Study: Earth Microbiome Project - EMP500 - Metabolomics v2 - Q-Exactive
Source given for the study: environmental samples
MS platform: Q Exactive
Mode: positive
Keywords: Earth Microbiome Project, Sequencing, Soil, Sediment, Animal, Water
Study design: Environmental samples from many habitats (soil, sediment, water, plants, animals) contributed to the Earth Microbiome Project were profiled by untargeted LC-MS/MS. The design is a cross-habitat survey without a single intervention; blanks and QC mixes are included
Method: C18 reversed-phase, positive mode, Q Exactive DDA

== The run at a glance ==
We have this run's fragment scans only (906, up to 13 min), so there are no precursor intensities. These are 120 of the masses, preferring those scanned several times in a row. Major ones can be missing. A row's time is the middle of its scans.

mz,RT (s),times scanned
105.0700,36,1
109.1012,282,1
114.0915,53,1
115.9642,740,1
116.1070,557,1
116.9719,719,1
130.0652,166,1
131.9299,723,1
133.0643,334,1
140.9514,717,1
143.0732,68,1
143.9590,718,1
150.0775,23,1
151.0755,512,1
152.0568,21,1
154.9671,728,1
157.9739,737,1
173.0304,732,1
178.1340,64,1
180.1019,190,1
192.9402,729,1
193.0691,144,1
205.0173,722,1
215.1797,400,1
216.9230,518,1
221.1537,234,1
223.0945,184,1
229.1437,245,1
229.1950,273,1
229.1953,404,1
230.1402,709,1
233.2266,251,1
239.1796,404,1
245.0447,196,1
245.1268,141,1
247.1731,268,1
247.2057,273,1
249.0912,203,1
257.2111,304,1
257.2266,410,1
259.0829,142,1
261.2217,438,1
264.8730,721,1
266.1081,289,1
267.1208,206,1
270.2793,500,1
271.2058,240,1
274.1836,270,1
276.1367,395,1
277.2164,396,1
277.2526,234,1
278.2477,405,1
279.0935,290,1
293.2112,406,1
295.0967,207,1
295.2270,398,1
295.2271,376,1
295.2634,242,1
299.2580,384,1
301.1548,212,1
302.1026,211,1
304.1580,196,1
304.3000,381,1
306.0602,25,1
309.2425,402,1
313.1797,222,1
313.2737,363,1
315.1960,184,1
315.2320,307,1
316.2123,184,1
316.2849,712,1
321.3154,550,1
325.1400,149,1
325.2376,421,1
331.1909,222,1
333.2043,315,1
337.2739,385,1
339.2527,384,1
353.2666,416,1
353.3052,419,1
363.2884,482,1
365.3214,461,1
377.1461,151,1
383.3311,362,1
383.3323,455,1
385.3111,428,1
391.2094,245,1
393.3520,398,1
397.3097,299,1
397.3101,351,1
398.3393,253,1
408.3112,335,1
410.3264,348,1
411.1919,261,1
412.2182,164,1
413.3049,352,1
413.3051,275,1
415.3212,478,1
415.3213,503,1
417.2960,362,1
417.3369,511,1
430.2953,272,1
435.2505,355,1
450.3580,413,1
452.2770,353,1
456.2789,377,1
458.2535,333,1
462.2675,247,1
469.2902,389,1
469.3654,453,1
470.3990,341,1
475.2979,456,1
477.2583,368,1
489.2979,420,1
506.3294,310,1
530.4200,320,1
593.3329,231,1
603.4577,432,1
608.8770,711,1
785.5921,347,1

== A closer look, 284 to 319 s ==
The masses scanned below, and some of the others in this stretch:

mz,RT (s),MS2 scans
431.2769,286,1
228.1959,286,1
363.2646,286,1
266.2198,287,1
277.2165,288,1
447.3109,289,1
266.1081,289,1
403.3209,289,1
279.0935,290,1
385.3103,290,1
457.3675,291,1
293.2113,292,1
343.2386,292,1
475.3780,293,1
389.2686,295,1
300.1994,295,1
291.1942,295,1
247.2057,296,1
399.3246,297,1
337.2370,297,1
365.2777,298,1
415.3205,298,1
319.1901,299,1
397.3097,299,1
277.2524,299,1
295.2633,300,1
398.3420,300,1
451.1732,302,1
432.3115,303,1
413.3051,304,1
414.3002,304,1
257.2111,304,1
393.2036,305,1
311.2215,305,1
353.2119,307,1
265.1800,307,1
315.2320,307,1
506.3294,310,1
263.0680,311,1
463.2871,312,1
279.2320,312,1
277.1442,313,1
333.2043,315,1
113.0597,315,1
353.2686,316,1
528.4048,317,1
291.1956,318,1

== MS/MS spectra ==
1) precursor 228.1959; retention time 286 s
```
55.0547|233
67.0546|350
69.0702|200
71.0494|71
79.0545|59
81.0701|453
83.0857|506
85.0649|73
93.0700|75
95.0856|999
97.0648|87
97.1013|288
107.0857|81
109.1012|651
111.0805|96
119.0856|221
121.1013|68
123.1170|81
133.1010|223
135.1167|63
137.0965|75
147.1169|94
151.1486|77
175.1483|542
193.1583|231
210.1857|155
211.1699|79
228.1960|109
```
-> Ion formula C13H26NO2+; adduct and structure open. Estimated probability 1.00. Likely class: Fatty Acyls.
Peak assignments: m/z 55.0547 C4H7+ loss of C9H19NO2; m/z 67.0546 C5H7+ loss of C8H19NO2; m/z 69.0702 C5H9+ loss of C8H17NO2; m/z 71.0494 C4H7O+ loss of C9H19NO; m/z 79.0545 C6H7+; m/z 81.0701 C6H9+ loss of C7H17NO2; m/z 83.0857 C6H11+ loss of C7H15NO2; m/z 85.0649 C5H9O+ loss of C8H17NO; m/z 93.0700 C7H9+; m/z 95.0856 C7H11+ loss of C6H15NO2; m/z 97.0648 C6H9O+ loss of C7H17NO; m/z 97.1013 C7H13+ loss of C6H13NO2; m/z 107.0857 C8H11+; m/z 109.1012 C8H13+ loss of C5H13NO2; m/z 111.0805 C7H11O+ loss of C6H15NO; m/z 119.0856 C9H11+; m/z 123.1170 C9H15+ loss of C4H11NO2; m/z 133.1010 C10H13+; m/z 135.1167 C10H15+; m/z 147.1169 C11H15+; m/z 151.1486 C11H19+ loss of C2H7NO2; m/z 175.1483 C13H19+ loss of 2 H2O + NH3; m/z 193.1583 C13H21O+ loss of H2O + NH3; m/z 210.1857 C13H24NO+ loss of H2O; m/z 211.1699 C13H23O2+ loss of NH3; m/z 228.1960 C13H26NO2+ (precursor)

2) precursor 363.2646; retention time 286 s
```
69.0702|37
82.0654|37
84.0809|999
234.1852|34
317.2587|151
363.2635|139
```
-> Ion formula C21H35N2O3+; adduct and structure open. Estimated probability 1.00.
Peak assignments: m/z 84.0809 C5H10N+; m/z 317.2587 C20H33N2O+ loss of CH2O2; m/z 363.2635 C21H35N2O3+ (precursor)

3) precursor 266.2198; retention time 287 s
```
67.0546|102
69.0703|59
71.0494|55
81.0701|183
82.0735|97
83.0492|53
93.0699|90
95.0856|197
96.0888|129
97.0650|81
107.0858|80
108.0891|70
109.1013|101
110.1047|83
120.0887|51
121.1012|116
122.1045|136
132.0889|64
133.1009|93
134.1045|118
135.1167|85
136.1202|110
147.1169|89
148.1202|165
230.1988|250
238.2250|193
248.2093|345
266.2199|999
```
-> Ion formula C17H29O2+; adduct and structure open. What was isolated is the M+1 isotope of that ion.

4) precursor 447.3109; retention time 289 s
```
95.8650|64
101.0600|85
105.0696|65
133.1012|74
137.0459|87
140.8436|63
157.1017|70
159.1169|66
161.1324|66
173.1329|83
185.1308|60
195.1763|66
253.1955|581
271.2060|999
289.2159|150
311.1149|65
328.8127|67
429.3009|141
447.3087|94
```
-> Ion formula C27H43O5+; adduct and structure open. Estimated probability 1.00. Likely class: Steroids and steroid derivatives.
Peak assignments: m/z 101.0600 C5H9O2+; m/z 105.0696 C8H9+; m/z 133.1012 C10H13+; m/z 157.1017 C12H13+; m/z 159.1169 C12H15+; m/z 161.1324 C12H17+; m/z 173.1329 C13H17+; m/z 253.1955 C19H25+ loss of C8H18O5; m/z 271.2060 C19H27O+ loss of C8H16O4; m/z 289.2159 C19H29O2+ loss of C8H14O3; m/z 429.3009 C27H41O4+ loss of H2O; m/z 447.3087 C27H43O5+ (precursor)

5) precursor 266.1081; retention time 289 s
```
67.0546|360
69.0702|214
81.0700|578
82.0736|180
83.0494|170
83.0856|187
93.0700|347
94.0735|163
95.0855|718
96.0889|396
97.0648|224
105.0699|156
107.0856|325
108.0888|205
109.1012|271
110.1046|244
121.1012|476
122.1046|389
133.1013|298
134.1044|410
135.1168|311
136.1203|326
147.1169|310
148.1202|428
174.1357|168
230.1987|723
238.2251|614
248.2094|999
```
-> Ion formula probably C12H18NaO5+. What was isolated is the M+1 isotope of that ion.

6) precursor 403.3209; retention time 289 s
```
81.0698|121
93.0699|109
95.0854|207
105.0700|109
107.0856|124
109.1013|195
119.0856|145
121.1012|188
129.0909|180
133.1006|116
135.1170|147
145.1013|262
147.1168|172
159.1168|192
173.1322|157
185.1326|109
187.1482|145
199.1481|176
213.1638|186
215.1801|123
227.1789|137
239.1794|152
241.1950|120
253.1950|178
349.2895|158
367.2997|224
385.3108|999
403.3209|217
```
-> Ion formula C26H43O3+; adduct and structure open. Estimated probability 1.00. Likely class: Steroids and steroid derivatives.
Peak assignments: m/z 81.0698 C6H9+; m/z 93.0699 C7H9+; m/z 95.0854 C7H11+; m/z 105.0700 C8H9+; m/z 107.0856 C8H11+; m/z 109.1013 C8H13+; m/z 119.0856 C9H11+; m/z 129.0909 C7H13O2+; m/z 133.1006 C10H13+; m/z 135.1170 C10H15+; m/z 145.1013 C11H13+; m/z 147.1168 C11H15+; m/z 159.1168 C12H15+; m/z 173.1322 C13H17+; m/z 185.1326 C14H17+; m/z 187.1482 C14H19+; m/z 199.1481 C15H19+; m/z 213.1638 C16H21+ loss of C10H22O3; m/z 215.1801 C16H23+ loss of C10H20O3; m/z 227.1789 C17H23+ loss of C9H20O3; m/z 241.1950 C18H25+ loss of C8H18O3; m/z 349.2895 C26H37+ loss of 3 H2O; m/z 367.2997 C26H39O+ loss of 2 H2O; m/z 385.3108 C26H41O2+ loss of H2O; m/z 403.3209 C26H43O3+ (precursor)

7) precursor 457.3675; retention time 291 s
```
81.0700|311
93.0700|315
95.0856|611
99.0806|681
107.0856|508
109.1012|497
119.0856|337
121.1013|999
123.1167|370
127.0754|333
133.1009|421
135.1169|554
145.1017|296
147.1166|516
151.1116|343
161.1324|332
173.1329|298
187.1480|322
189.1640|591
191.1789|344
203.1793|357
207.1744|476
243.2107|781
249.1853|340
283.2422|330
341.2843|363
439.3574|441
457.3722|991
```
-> Level 3: related to the [M+H]+ ion of 22-Hydoxy-2-hopen-1-one, CC(C)(O)C1CCC2(C)C1CCC1(C)C2CCC2C3(C)C(=O)C=CC(C)(C)C3CCC21C, with +O (+15.9949 Da). That gives C30H48O3 ([M+H]+). The formula is firmer than the structure.
Peak assignments: m/z 81.0700 C6H9+; m/z 93.0700 C7H9+; m/z 95.0856 C7H11+; m/z 99.0806 C6H11O+; m/z 107.0856 C8H11+; m/z 109.1012 C8H13+; m/z 119.0856 C9H11+; m/z 123.1167 C9H15+; m/z 133.1009 C10H13+; m/z 135.1169 C10H15+; m/z 145.1017 C11H13+; m/z 147.1166 C11H15+; m/z 151.1116 C10H15O+; m/z 161.1324 C12H17+; m/z 173.1329 C13H17+; m/z 187.1480 C14H19+; m/z 189.1640 C14H21+; m/z 191.1789 C14H23+; m/z 203.1793 C15H23+; m/z 207.1744 C14H23O+; m/z 249.1853 C16H25O2+; m/z 439.3574 C30H47O2+ loss of H2O; m/z 457.3722 C30H49O3+ (precursor)

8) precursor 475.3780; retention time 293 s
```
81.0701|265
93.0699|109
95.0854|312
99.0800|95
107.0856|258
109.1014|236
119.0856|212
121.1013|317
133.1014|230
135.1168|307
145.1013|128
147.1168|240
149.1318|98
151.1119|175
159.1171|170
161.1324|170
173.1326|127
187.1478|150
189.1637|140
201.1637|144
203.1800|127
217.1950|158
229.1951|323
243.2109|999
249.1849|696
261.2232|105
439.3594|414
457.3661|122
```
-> Ion formula C30H51O4+; adduct and structure open. Estimated probability 0.99.
Peak assignments: m/z 81.0701 C6H9+; m/z 93.0699 C7H9+; m/z 95.0854 C7H11+; m/z 99.0800 C6H11O+; m/z 107.0856 C8H11+; m/z 109.1014 C8H13+; m/z 119.0856 C9H11+; m/z 133.1014 C10H13+; m/z 135.1168 C10H15+; m/z 145.1013 C11H13+; m/z 147.1168 C11H15+; m/z 149.1318 C11H17+; m/z 151.1119 C10H15O+; m/z 159.1171 C12H15+; m/z 161.1324 C12H17+; m/z 173.1326 C13H17+; m/z 187.1478 C14H19+; m/z 189.1637 C14H21+; m/z 201.1637 C15H21+; m/z 203.1800 C15H23+; m/z 217.1950 C16H25+; m/z 229.1951 C17H25+; m/z 243.2109 C18H27+; m/z 249.1849 C16H25O2+

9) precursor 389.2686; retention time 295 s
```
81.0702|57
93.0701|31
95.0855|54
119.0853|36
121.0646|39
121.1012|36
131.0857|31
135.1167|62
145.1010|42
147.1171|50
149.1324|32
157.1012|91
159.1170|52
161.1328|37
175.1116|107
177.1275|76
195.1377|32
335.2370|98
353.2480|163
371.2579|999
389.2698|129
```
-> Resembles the [M+H]+ spectrum of 9-acetyl-17-hydroxy-10,14-dimethyl-20-oxahexacyclo[11.9.0.0<2,10>.0<4,9>.0<14, 19>.0<19,21>]docosane (CC(=O)C12CCCCC1CC1C3CC4OC45CC(O)CCC5(C)C3CCC12C, m/z 387.2894); the precursor differs by +O -CH2. So [M+H]+ of C24H36O4. The formula is firmer than the structure.
Peak assignments: m/z 81.0702 C6H9+; m/z 93.0701 C7H9+; m/z 95.0855 C7H11+; m/z 119.0853 C9H11+; m/z 121.0646 C8H9O+; m/z 135.1167 C10H15+; m/z 145.1010 C11H13+; m/z 147.1171 C11H15+; m/z 149.1324 C11H17+; m/z 157.1012 C12H13+; m/z 159.1170 C12H15+; m/z 161.1328 C12H17+; m/z 175.1116 C12H15O+; m/z 177.1275 C12H17O+; m/z 335.2370 C24H31O+ loss of 3 H2O; m/z 353.2480 C24H33O2+ loss of 2 H2O; m/z 371.2579 C24H35O3+ loss of H2O; m/z 389.2698 C24H37O4+ (precursor)

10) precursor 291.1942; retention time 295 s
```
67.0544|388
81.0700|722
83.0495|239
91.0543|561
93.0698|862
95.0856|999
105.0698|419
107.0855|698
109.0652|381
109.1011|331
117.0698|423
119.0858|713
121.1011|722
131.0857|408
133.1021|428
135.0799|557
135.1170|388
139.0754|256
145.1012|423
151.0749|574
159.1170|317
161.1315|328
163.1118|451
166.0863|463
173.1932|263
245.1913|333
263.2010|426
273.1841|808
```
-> Mass differences fit H2O to 273.1841. Small ions: 163.1118 C11H15O+, 159.1170 C12H15+, 145.1012 C11H13+, 135.1170 C10H15+, 131.0857 C10H11+, 119.0858 C9H11+, 117.0698 C9H9+, 109.1011 C8H13+, 109.0652 C7H9O+, 107.0855 C8H11+, 105.0698 C8H9+, 95.0856 C7H11+, 93.0698 C7H9+, 91.0543 C7H7+, 83.0495 C5H7O+, 81.0700 C6H9+, 67.0544 C5H7+. Commonly read as 91.0543 (benzyl or tropylium), though other structures fit.

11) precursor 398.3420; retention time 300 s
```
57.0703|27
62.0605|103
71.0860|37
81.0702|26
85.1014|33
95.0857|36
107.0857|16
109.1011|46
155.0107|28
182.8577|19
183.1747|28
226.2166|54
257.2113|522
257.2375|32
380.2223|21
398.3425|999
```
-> Ion formula probably C27H44NO+. This ion alone may not settle the call.

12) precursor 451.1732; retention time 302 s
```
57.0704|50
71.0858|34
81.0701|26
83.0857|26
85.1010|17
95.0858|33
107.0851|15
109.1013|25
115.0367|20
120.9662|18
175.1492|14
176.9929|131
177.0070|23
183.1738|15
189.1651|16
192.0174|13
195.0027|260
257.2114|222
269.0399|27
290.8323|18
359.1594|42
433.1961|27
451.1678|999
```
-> Small ions: 109.1013 C8H13+, 107.0851 C8H11+, 95.0858 C7H11+, 85.1010 C6H13+, 83.0857 C6H11+, 81.0701 C6H9+, 71.0858 C5H11+, 57.0704 C4H9+.

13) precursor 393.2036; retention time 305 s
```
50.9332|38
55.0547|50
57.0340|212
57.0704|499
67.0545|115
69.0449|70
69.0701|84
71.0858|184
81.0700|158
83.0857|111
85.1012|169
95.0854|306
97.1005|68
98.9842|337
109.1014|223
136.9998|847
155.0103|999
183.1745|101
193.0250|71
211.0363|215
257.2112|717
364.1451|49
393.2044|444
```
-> Small ions: 109.1014 C8H13+, 95.0854 C7H11+, 85.1012 C6H13+, 83.0857 C6H11+, 81.0700 C6H9+, 71.0858 C5H11+, 69.0701 C5H9+, 69.0449 C3H5N2+, 67.0545 C5H7+, 57.0704 C4H9+, 57.0340 C3H5O+, 55.0547 C4H7+. Candidate ion formulas, none certain: C18H34O7P+ 0.42.

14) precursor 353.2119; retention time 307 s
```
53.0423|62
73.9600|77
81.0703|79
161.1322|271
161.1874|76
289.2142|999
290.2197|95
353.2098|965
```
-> Small ions: 161.1322 C12H17+, 81.0703 C6H9+.

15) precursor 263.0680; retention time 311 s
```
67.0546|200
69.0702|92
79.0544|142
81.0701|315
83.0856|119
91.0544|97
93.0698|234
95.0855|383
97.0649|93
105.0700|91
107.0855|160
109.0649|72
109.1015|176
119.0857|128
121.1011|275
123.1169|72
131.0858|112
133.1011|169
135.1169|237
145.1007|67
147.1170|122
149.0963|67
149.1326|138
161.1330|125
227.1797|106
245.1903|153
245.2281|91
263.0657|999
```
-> Candidate ion formulas, none certain: C10H16O6P+ 0.53. The first would be C10H15O6P as [M+H]+. Assuming C10H16O6P+: assigned ions: 133.1011 C10H13+, 131.0858 C10H11+, 123.1169 C9H15+, 119.0857 C9H11+, 109.1015 C8H13+, 109.0649 C7H9O+, 107.0855 C8H11+, 105.0700 C8H9+, 97.0649 C6H9O+, 95.0855 C7H11+, 93.0698 C7H9+, 91.0544 C7H7+, 83.0856 C6H11+, 81.0701 C6H9+, 79.0544 C6H7+, 69.0702 C5H9+, 67.0546 C5H7+.

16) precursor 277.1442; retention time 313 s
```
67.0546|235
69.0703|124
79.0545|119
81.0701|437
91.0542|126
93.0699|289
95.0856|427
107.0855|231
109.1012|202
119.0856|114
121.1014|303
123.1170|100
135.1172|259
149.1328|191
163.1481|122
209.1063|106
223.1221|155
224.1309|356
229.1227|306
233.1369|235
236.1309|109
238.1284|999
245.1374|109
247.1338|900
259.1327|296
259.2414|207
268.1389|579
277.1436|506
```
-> Ion formula probably C16H21O4+. This ion alone may not settle the call. Estimated probability 0.82.
Peak assignments: m/z 67.0546 C5H7+; m/z 69.0703 C5H9+; m/z 79.0545 C6H7+ loss of C10H14O4; m/z 81.0701 C6H9+ loss of C10H12O4; m/z 91.0542 C7H7+ loss of C9H14O4; m/z 93.0699 C7H9+ loss of C9H12O4; m/z 95.0856 C7H11+ loss of C9H10O4; m/z 107.0855 C8H11+ loss of C8H10O4; m/z 109.1012 C8H13+ loss of C8H8O4; m/z 119.0856 C9H11+ loss of C7H10O4; m/z 123.1170 C9H15+ loss of C7H6O4; m/z 135.1172 C10H15+ loss of C6H6O4; m/z 149.1328 C11H17+ loss of C5H4O4; m/z 163.1481 C12H19+ loss of C4H2O4; m/z 229.1227 C15H17O2+ loss of CH4O2; m/z 247.1338 C15H19O3+ loss of CH2O; m/z 259.1327 C16H19O3+ loss of H2O; m/z 277.1436 C16H21O4+ (precursor)

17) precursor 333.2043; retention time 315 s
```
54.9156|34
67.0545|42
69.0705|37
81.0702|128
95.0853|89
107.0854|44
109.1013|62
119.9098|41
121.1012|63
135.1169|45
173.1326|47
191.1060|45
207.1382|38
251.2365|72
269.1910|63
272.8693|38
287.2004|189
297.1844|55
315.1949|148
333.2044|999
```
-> Ion formula C18H30NaO4+; adduct and structure open. This ion alone may not settle the call. Estimated probability 0.92.
Peak assignments: m/z 67.0545 C5H7+; m/z 69.0705 C5H9+; m/z 81.0702 C6H9+; m/z 95.0853 C7H11+; m/z 107.0854 C8H11+; m/z 109.1013 C8H13+; m/z 135.1169 C10H15+ loss of C8H15NaO4; m/z 173.1326 C13H17+; m/z 191.1060 C12H15O2+; m/z 207.1382 C13H19O2+ loss of C5H11NaO2; m/z 333.2044 C18H30NaO4+ (precursor)

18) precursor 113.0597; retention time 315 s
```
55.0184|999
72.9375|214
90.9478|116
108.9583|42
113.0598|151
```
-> Ion formula C6H9O2+; adduct and structure open. A better scan would help confirm this. Estimated probability 0.97.
Candidates for C6H10O3 [M+H-H2O]+, with the chance of each: 2-hydroxypropyl prop-2-enoate, C=CC(=O)OCC(C)O 8%; 3-hydroxypropyl prop-2-enoate, C=CC(=O)OCCCO 3%; not listed 89%
Peak assignments: m/z 55.0184 C3H3O+ loss of C3H6O; m/z 113.0598 C6H9O2+ (precursor)

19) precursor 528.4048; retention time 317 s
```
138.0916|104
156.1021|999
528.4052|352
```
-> Ion formula probably C33H54NO4+. Estimated probability 0.77.
Candidates for C33H53NO4 [M+H]+, with the chance of each: CC(=O)N(CC1CC(C)C2C(O1)C(O)C1(C)C3CCC4C5C(CCC(O)C4(C)C)C53CCC21C)C1CCC1 22%; CC(=O)N(CC1CC(C)C2C(O1)C(O)C1(C)C3CCC4C(C)(C)C(O)CCC45CC35CCC21C)C1CCC1 18%; CC(=O)N(CC1CC1)CC1CC(C)C2C(O1)C(O)C1(C)C3CCC4C(C)(C)C(O)CCC45CC35CCC21C 16%; CC(C)C(OC(=O)N1CCC1)C1CC(C)C2C(CC3C4CCC5C(C)(C)C(O)CCC56CC46CCC32C)O1 5%; not listed 39%
Peak assignments: m/z 138.0916 C8H12NO+; m/z 156.1021 C8H14NO2+; m/z 528.4052 C33H54NO4+ (precursor)

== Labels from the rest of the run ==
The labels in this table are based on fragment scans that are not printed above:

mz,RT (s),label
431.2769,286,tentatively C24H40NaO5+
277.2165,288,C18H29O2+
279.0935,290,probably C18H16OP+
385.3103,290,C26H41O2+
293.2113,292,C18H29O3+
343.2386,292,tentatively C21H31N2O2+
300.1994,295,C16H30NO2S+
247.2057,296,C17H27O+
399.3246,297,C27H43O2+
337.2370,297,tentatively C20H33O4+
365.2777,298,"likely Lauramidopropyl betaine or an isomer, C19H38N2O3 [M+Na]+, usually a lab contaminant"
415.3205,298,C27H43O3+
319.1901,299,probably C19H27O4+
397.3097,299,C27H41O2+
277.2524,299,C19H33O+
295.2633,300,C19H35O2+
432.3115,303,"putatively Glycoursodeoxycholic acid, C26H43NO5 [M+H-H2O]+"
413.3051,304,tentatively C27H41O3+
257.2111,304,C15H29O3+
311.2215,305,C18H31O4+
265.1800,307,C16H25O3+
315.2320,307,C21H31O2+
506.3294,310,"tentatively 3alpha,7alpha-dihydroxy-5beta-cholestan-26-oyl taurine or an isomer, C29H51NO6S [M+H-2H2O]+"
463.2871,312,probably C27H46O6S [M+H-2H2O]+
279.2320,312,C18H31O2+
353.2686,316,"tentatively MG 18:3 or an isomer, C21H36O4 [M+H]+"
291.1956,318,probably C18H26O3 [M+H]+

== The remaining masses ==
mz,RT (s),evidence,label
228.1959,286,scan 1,C13H26NO2+
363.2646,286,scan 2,C21H35N2O3+
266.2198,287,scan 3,perhaps an isotope peak of C17H29O2+
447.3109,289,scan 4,C27H43O5+
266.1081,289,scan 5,perhaps an isotope peak of C12H18NaO5+
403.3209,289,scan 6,C26H43O3+
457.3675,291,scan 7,probably C30H48O3 [M+H]+
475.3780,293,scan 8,C30H51O4+
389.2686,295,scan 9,probably C24H36O4 [M+H]+
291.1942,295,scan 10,not assigned
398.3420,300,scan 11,tentatively C27H44NO+
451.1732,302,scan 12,not assigned
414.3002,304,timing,probably [M+H-2H2O]+ of the molecule that gives 432.3115 (putatively Glycoursodeoxycholic acid)
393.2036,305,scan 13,not assigned
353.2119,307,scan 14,not assigned
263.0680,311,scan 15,not assigned
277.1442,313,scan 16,tentatively C16H21O4+
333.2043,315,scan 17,probably C18H30NaO4+
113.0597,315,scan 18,probably C6H9O2+
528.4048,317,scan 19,tentatively C33H54NO4+

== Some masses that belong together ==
- At 303 s, 2 masses probably come from one molecule, putatively Glycoursodeoxycholic acid (C26H43NO5): 432.3115 [M+H-H2O]+ and 414.3002 [M+H-2H2O]+.